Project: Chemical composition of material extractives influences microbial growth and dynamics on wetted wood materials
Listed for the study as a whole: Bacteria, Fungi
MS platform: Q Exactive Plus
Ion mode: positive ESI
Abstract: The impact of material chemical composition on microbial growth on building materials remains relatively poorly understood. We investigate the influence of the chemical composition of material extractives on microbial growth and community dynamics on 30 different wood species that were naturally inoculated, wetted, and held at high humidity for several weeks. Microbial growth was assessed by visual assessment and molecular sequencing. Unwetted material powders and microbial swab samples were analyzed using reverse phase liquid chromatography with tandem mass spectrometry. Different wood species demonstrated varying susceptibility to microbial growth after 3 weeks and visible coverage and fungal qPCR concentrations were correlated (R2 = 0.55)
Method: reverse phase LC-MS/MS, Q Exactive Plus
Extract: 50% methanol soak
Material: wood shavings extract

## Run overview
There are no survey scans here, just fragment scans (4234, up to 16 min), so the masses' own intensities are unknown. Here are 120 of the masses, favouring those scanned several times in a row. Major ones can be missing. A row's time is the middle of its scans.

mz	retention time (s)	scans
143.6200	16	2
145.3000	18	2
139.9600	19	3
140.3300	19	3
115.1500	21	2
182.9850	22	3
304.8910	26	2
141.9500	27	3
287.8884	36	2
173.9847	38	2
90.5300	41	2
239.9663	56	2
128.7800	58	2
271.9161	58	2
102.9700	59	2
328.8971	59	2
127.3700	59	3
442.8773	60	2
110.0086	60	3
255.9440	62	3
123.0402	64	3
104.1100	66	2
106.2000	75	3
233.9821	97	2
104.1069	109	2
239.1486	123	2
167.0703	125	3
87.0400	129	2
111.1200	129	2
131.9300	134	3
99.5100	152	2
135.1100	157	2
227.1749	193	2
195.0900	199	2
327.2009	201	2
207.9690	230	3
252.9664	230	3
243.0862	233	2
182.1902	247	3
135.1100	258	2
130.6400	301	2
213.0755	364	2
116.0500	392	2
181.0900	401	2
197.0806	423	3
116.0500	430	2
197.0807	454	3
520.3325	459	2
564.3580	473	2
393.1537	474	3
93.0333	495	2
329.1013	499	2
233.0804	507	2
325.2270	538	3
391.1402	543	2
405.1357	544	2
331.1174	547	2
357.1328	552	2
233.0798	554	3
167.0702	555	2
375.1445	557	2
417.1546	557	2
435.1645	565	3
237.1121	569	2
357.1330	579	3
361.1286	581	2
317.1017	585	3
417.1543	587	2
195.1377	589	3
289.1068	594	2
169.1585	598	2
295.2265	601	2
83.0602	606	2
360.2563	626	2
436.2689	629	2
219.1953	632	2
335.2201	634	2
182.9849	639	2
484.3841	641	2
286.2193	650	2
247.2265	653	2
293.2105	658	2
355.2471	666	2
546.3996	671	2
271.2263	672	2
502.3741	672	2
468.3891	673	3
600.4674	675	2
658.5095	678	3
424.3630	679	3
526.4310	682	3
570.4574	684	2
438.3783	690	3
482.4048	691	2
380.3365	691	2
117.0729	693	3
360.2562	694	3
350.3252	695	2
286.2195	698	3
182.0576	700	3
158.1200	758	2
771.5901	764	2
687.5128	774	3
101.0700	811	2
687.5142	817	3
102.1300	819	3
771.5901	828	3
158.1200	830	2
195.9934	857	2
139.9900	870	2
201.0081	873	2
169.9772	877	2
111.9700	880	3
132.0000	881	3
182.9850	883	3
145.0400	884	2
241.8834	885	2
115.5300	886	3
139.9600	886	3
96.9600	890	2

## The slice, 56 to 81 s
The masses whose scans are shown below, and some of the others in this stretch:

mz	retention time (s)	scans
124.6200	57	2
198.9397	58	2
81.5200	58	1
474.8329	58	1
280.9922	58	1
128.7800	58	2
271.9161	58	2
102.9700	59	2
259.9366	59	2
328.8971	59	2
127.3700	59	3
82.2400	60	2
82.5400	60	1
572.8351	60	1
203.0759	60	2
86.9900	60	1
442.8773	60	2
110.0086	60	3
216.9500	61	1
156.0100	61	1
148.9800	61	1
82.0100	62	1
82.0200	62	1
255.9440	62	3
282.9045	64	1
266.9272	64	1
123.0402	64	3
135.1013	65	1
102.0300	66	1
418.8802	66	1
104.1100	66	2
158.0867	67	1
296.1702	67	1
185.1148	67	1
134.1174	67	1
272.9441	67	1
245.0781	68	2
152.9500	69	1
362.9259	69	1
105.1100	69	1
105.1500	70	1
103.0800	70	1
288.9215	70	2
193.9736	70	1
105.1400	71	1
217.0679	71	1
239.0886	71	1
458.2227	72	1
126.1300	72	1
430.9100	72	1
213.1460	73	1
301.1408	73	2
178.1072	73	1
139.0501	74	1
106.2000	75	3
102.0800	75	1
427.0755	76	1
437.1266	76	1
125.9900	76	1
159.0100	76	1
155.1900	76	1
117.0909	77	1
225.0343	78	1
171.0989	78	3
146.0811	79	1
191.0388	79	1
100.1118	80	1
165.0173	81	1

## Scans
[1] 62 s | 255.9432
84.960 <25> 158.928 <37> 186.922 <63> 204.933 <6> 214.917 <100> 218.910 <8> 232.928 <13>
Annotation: Reads as inorganic or metal-containing ion. Estimated probability 0.80.

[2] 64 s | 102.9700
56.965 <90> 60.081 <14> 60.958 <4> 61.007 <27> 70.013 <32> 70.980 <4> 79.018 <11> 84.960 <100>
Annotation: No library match. No confident formula. Mass differences fit H2O to 84.960, CH2O2 to 56.965.

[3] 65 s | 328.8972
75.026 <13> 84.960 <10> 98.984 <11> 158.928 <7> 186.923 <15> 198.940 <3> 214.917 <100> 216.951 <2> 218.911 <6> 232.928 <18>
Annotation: Reads as inorganic or metal-containing ion. Estimated probability 0.80.

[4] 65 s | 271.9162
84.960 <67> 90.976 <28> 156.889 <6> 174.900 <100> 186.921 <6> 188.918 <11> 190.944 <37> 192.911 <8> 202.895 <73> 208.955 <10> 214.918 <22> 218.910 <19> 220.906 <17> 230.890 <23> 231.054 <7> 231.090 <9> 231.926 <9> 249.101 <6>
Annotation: Reads as inorganic or metal-containing ion. Estimated probability 0.80.

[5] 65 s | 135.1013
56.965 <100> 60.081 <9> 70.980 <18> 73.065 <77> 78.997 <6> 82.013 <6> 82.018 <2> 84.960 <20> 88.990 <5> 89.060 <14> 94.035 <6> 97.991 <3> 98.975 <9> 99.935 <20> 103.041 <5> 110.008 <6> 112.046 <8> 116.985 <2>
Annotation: The ion is C6H15O3+.

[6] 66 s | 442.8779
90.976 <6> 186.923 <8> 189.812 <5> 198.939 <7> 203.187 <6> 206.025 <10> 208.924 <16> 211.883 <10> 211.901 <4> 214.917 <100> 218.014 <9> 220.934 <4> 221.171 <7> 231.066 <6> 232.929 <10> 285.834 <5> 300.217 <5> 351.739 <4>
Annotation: Reads as inorganic or metal-containing ion. A better scan would help confirm this. Estimated probability 0.73.

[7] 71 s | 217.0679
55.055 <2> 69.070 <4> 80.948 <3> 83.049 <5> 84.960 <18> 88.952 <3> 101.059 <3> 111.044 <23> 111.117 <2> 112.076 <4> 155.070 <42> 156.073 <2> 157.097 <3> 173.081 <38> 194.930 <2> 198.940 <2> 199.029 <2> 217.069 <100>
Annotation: The ion is C7H14NaO6+. Another ion of the same compound would help confirm this.

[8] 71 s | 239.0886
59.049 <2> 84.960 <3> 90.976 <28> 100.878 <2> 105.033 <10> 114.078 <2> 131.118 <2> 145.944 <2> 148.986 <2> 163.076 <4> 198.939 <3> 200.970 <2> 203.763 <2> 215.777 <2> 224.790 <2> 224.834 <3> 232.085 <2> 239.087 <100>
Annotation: The ion is C10H16NaO5+. Another ion of the same compound would help confirm this.

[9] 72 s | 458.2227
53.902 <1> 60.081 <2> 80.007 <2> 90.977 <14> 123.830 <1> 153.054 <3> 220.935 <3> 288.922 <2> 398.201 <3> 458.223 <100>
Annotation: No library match. No confident formula. Mass differences fit C2H4O2 to 398.201. Low-mass fragments fit 60.081 C3H10N+.

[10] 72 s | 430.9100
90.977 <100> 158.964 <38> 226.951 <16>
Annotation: Reads as salt cluster ion. Estimated probability 0.80.

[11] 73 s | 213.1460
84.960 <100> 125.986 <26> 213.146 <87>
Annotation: Reads as inorganic or metal-containing ion. A better scan would help confirm this. Estimated probability 0.76.

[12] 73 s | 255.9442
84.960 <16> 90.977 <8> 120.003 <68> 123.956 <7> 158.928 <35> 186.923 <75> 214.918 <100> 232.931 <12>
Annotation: Reads as inorganic or metal-containing ion. Estimated probability 0.80.

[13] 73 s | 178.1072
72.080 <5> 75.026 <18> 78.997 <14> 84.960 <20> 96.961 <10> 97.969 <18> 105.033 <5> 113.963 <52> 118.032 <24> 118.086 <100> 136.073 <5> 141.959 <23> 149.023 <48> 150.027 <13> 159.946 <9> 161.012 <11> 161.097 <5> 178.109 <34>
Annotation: Best ion formula, uncertain: C7H16NO4+. A better scan would help confirm this. Some main peaks are unassigned, so the spectrum may be mixed.

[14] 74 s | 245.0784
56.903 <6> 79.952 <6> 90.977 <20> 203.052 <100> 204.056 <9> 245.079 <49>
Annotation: The ion is C12H14NaO4+. Another ion of the same compound would help confirm this. Some main peaks are unassigned, so the spectrum may be mixed.

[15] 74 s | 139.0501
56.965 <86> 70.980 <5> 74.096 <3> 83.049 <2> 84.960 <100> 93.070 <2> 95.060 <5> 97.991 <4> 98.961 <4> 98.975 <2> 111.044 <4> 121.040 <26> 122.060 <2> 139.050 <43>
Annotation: The ion is C6H7N2O2+. Some main peaks are unassigned, so the spectrum may be mixed.

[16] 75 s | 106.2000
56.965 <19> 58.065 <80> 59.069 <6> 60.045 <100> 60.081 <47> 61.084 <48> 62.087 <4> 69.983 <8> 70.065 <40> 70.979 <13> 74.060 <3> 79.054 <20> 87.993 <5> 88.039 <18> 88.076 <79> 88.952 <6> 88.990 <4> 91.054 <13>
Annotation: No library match. No confident formula.

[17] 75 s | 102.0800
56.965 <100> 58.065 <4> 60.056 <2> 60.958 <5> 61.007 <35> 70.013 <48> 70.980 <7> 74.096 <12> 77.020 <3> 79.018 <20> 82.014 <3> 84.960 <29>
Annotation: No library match. No confident formula.

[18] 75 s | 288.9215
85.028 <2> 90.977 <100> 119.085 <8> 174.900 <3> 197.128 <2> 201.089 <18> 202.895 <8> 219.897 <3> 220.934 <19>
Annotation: Reads as inorganic or metal-containing ion. Estimated probability 0.80.

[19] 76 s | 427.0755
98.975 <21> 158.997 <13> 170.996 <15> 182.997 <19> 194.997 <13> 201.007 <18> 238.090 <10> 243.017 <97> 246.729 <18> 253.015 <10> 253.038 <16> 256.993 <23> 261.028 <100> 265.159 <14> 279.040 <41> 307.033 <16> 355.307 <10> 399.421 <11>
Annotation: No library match. No confident formula.

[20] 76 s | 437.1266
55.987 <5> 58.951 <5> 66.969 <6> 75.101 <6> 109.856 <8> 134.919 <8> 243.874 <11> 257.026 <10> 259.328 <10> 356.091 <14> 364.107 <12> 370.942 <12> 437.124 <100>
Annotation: Best ion formula, uncertain: C15H26NaO13+. A better scan would help confirm this.

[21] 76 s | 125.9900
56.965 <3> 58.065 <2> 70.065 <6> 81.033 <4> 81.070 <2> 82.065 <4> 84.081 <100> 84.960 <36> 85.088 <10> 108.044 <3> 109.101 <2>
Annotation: Reads as inorganic or metal-containing ion. A better scan would help confirm this. Estimated probability 0.70.

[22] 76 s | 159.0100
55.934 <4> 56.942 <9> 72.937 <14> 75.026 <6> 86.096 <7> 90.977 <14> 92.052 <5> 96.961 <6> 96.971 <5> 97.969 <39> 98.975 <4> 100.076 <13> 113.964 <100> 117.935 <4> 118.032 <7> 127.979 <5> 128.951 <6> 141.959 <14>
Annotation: Reads as inorganic or metal-containing ion. Estimated probability 0.80.

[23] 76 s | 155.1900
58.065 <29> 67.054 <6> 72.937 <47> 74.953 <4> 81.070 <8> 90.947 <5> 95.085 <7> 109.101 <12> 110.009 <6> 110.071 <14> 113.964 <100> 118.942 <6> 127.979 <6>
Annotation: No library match. No confident formula.

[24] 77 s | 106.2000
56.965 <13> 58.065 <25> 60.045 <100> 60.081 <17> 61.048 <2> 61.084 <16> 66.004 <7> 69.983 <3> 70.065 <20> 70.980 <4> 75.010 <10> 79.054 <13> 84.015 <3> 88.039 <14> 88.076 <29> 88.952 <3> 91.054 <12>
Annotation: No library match. No confident formula.

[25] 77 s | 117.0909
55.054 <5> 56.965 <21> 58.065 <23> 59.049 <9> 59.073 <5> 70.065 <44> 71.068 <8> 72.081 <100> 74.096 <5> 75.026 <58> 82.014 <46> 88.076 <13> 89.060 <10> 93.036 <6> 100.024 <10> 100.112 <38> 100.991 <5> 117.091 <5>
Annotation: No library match. No confident formula. Mass differences fit C2H4 to 89.060. Low-mass fragments fit 89.060 C4H9O2+, 88.076 C4H10NO+, 72.081 C4H10N+, 70.065 C4H8N+, 59.049 C3H7O+, 58.065 C3H8N+, 55.054 C4H7+.

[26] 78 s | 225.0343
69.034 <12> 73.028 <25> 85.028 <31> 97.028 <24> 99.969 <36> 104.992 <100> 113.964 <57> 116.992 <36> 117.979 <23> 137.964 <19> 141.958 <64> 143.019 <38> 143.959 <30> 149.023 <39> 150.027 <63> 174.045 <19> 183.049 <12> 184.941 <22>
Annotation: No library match. No confident formula. Low-mass fragments fit 73.028 C3H5O2+.

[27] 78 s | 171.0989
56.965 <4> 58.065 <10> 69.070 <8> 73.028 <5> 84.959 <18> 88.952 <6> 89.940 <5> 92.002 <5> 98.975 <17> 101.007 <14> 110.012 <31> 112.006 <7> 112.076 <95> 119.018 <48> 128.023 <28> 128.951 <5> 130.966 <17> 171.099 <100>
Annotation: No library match. No confident formula.

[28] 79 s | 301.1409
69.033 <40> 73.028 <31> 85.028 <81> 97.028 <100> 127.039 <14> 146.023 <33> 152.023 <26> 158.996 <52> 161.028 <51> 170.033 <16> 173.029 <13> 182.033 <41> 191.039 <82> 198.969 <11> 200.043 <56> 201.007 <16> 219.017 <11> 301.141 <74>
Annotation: Reads as calcium adduct ion (CaC10H26N2O4Na+). Estimated probability 0.54.

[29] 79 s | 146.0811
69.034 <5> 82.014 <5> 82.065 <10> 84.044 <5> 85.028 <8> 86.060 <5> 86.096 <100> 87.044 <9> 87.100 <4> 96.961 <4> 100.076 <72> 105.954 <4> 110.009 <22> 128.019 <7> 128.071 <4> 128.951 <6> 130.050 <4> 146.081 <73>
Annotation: Ion C6H12NO3+, likely [M+H]+ of C6H11NO3; structure open. Estimated probability 0.89. Likely class: Carboxylic acids and derivatives.
Peak formulas, by exact mass: 146.081: C6H12NO3+ precursor; 130.050: C5H8NO3+ (CH4 lost); 100.076: C5H10NO+ (CH2O2 lost); 87.044: C4H7O2+ (C2H5NO lost); 86.060: C4H8NO+ (C2H4O2 lost); 85.028: C4H5O2+ (C2H7NO lost); 84.044: C4H6NO+ (C2H6O2 lost); 82.065: C5H8N+ (CH2O2 + H2O lost); 69.034: C4H5O+ (C2H7NO2 lost)

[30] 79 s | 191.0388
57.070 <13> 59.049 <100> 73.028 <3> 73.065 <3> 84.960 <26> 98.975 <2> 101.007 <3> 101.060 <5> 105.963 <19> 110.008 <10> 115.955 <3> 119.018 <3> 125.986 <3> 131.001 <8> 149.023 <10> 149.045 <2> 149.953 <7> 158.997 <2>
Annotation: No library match. No confident formula. Low-mass fragments fit 59.049 C3H7O+, 57.070 C4H9+.

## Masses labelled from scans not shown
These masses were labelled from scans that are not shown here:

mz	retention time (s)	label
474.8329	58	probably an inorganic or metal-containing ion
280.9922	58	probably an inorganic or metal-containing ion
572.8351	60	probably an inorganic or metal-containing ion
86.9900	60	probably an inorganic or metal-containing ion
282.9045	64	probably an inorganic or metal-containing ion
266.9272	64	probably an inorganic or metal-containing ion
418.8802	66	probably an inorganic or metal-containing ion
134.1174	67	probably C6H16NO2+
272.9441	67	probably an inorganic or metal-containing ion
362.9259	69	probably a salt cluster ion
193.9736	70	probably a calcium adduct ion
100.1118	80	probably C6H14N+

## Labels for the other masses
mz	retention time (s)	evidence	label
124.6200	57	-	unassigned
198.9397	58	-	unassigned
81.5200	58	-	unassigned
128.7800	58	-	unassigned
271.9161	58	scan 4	probably an inorganic or metal-containing ion
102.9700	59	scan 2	unassigned
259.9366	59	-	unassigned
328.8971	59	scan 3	probably an inorganic or metal-containing ion
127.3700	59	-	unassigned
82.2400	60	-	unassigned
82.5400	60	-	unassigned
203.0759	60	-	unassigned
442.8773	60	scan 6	probably an inorganic or metal-containing ion
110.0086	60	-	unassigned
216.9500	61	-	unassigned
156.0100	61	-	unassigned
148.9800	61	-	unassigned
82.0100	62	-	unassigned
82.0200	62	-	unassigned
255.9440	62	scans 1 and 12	probably an inorganic or metal-containing ion
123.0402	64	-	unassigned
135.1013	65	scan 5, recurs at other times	probably C6H15O3+ (perhaps background, or a peak's tail)
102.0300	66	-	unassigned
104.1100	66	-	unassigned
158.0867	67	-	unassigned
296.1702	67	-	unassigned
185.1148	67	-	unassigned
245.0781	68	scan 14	probably C12H14NaO4+ (the spectrum may be mixed)
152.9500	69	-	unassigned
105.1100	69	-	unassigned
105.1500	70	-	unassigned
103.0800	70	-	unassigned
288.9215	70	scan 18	probably an inorganic or metal-containing ion
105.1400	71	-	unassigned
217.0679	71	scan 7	probably C7H14NaO6+
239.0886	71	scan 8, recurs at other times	probably C10H16NaO5+ (perhaps background, or a peak's tail)
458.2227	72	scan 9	unassigned
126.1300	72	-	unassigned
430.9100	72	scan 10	probably a salt cluster ion
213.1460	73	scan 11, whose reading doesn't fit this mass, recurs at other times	unassigned (perhaps background, or a peak's tail)
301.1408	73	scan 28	probably a calcium adduct ion
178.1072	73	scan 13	tentatively C7H16NO4+ (the spectrum may be mixed)
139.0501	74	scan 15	probably C6H7N2O2+ (the spectrum may be mixed)
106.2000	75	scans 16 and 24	unassigned
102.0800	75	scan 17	unassigned
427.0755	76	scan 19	unassigned
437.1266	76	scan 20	tentatively C15H26NaO13+
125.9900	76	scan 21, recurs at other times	probably an inorganic or metal-containing ion (perhaps background, or a peak's tail)
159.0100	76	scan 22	probably an inorganic or metal-containing ion
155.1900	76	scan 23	unassigned
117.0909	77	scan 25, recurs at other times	unassigned (perhaps background, or a peak's tail)
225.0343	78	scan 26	unassigned
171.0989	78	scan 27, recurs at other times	unassigned (perhaps background, or a peak's tail)
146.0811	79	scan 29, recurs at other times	probably C6H11NO3 [M+H]+ (perhaps background, or a peak's tail)
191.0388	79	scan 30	unassigned
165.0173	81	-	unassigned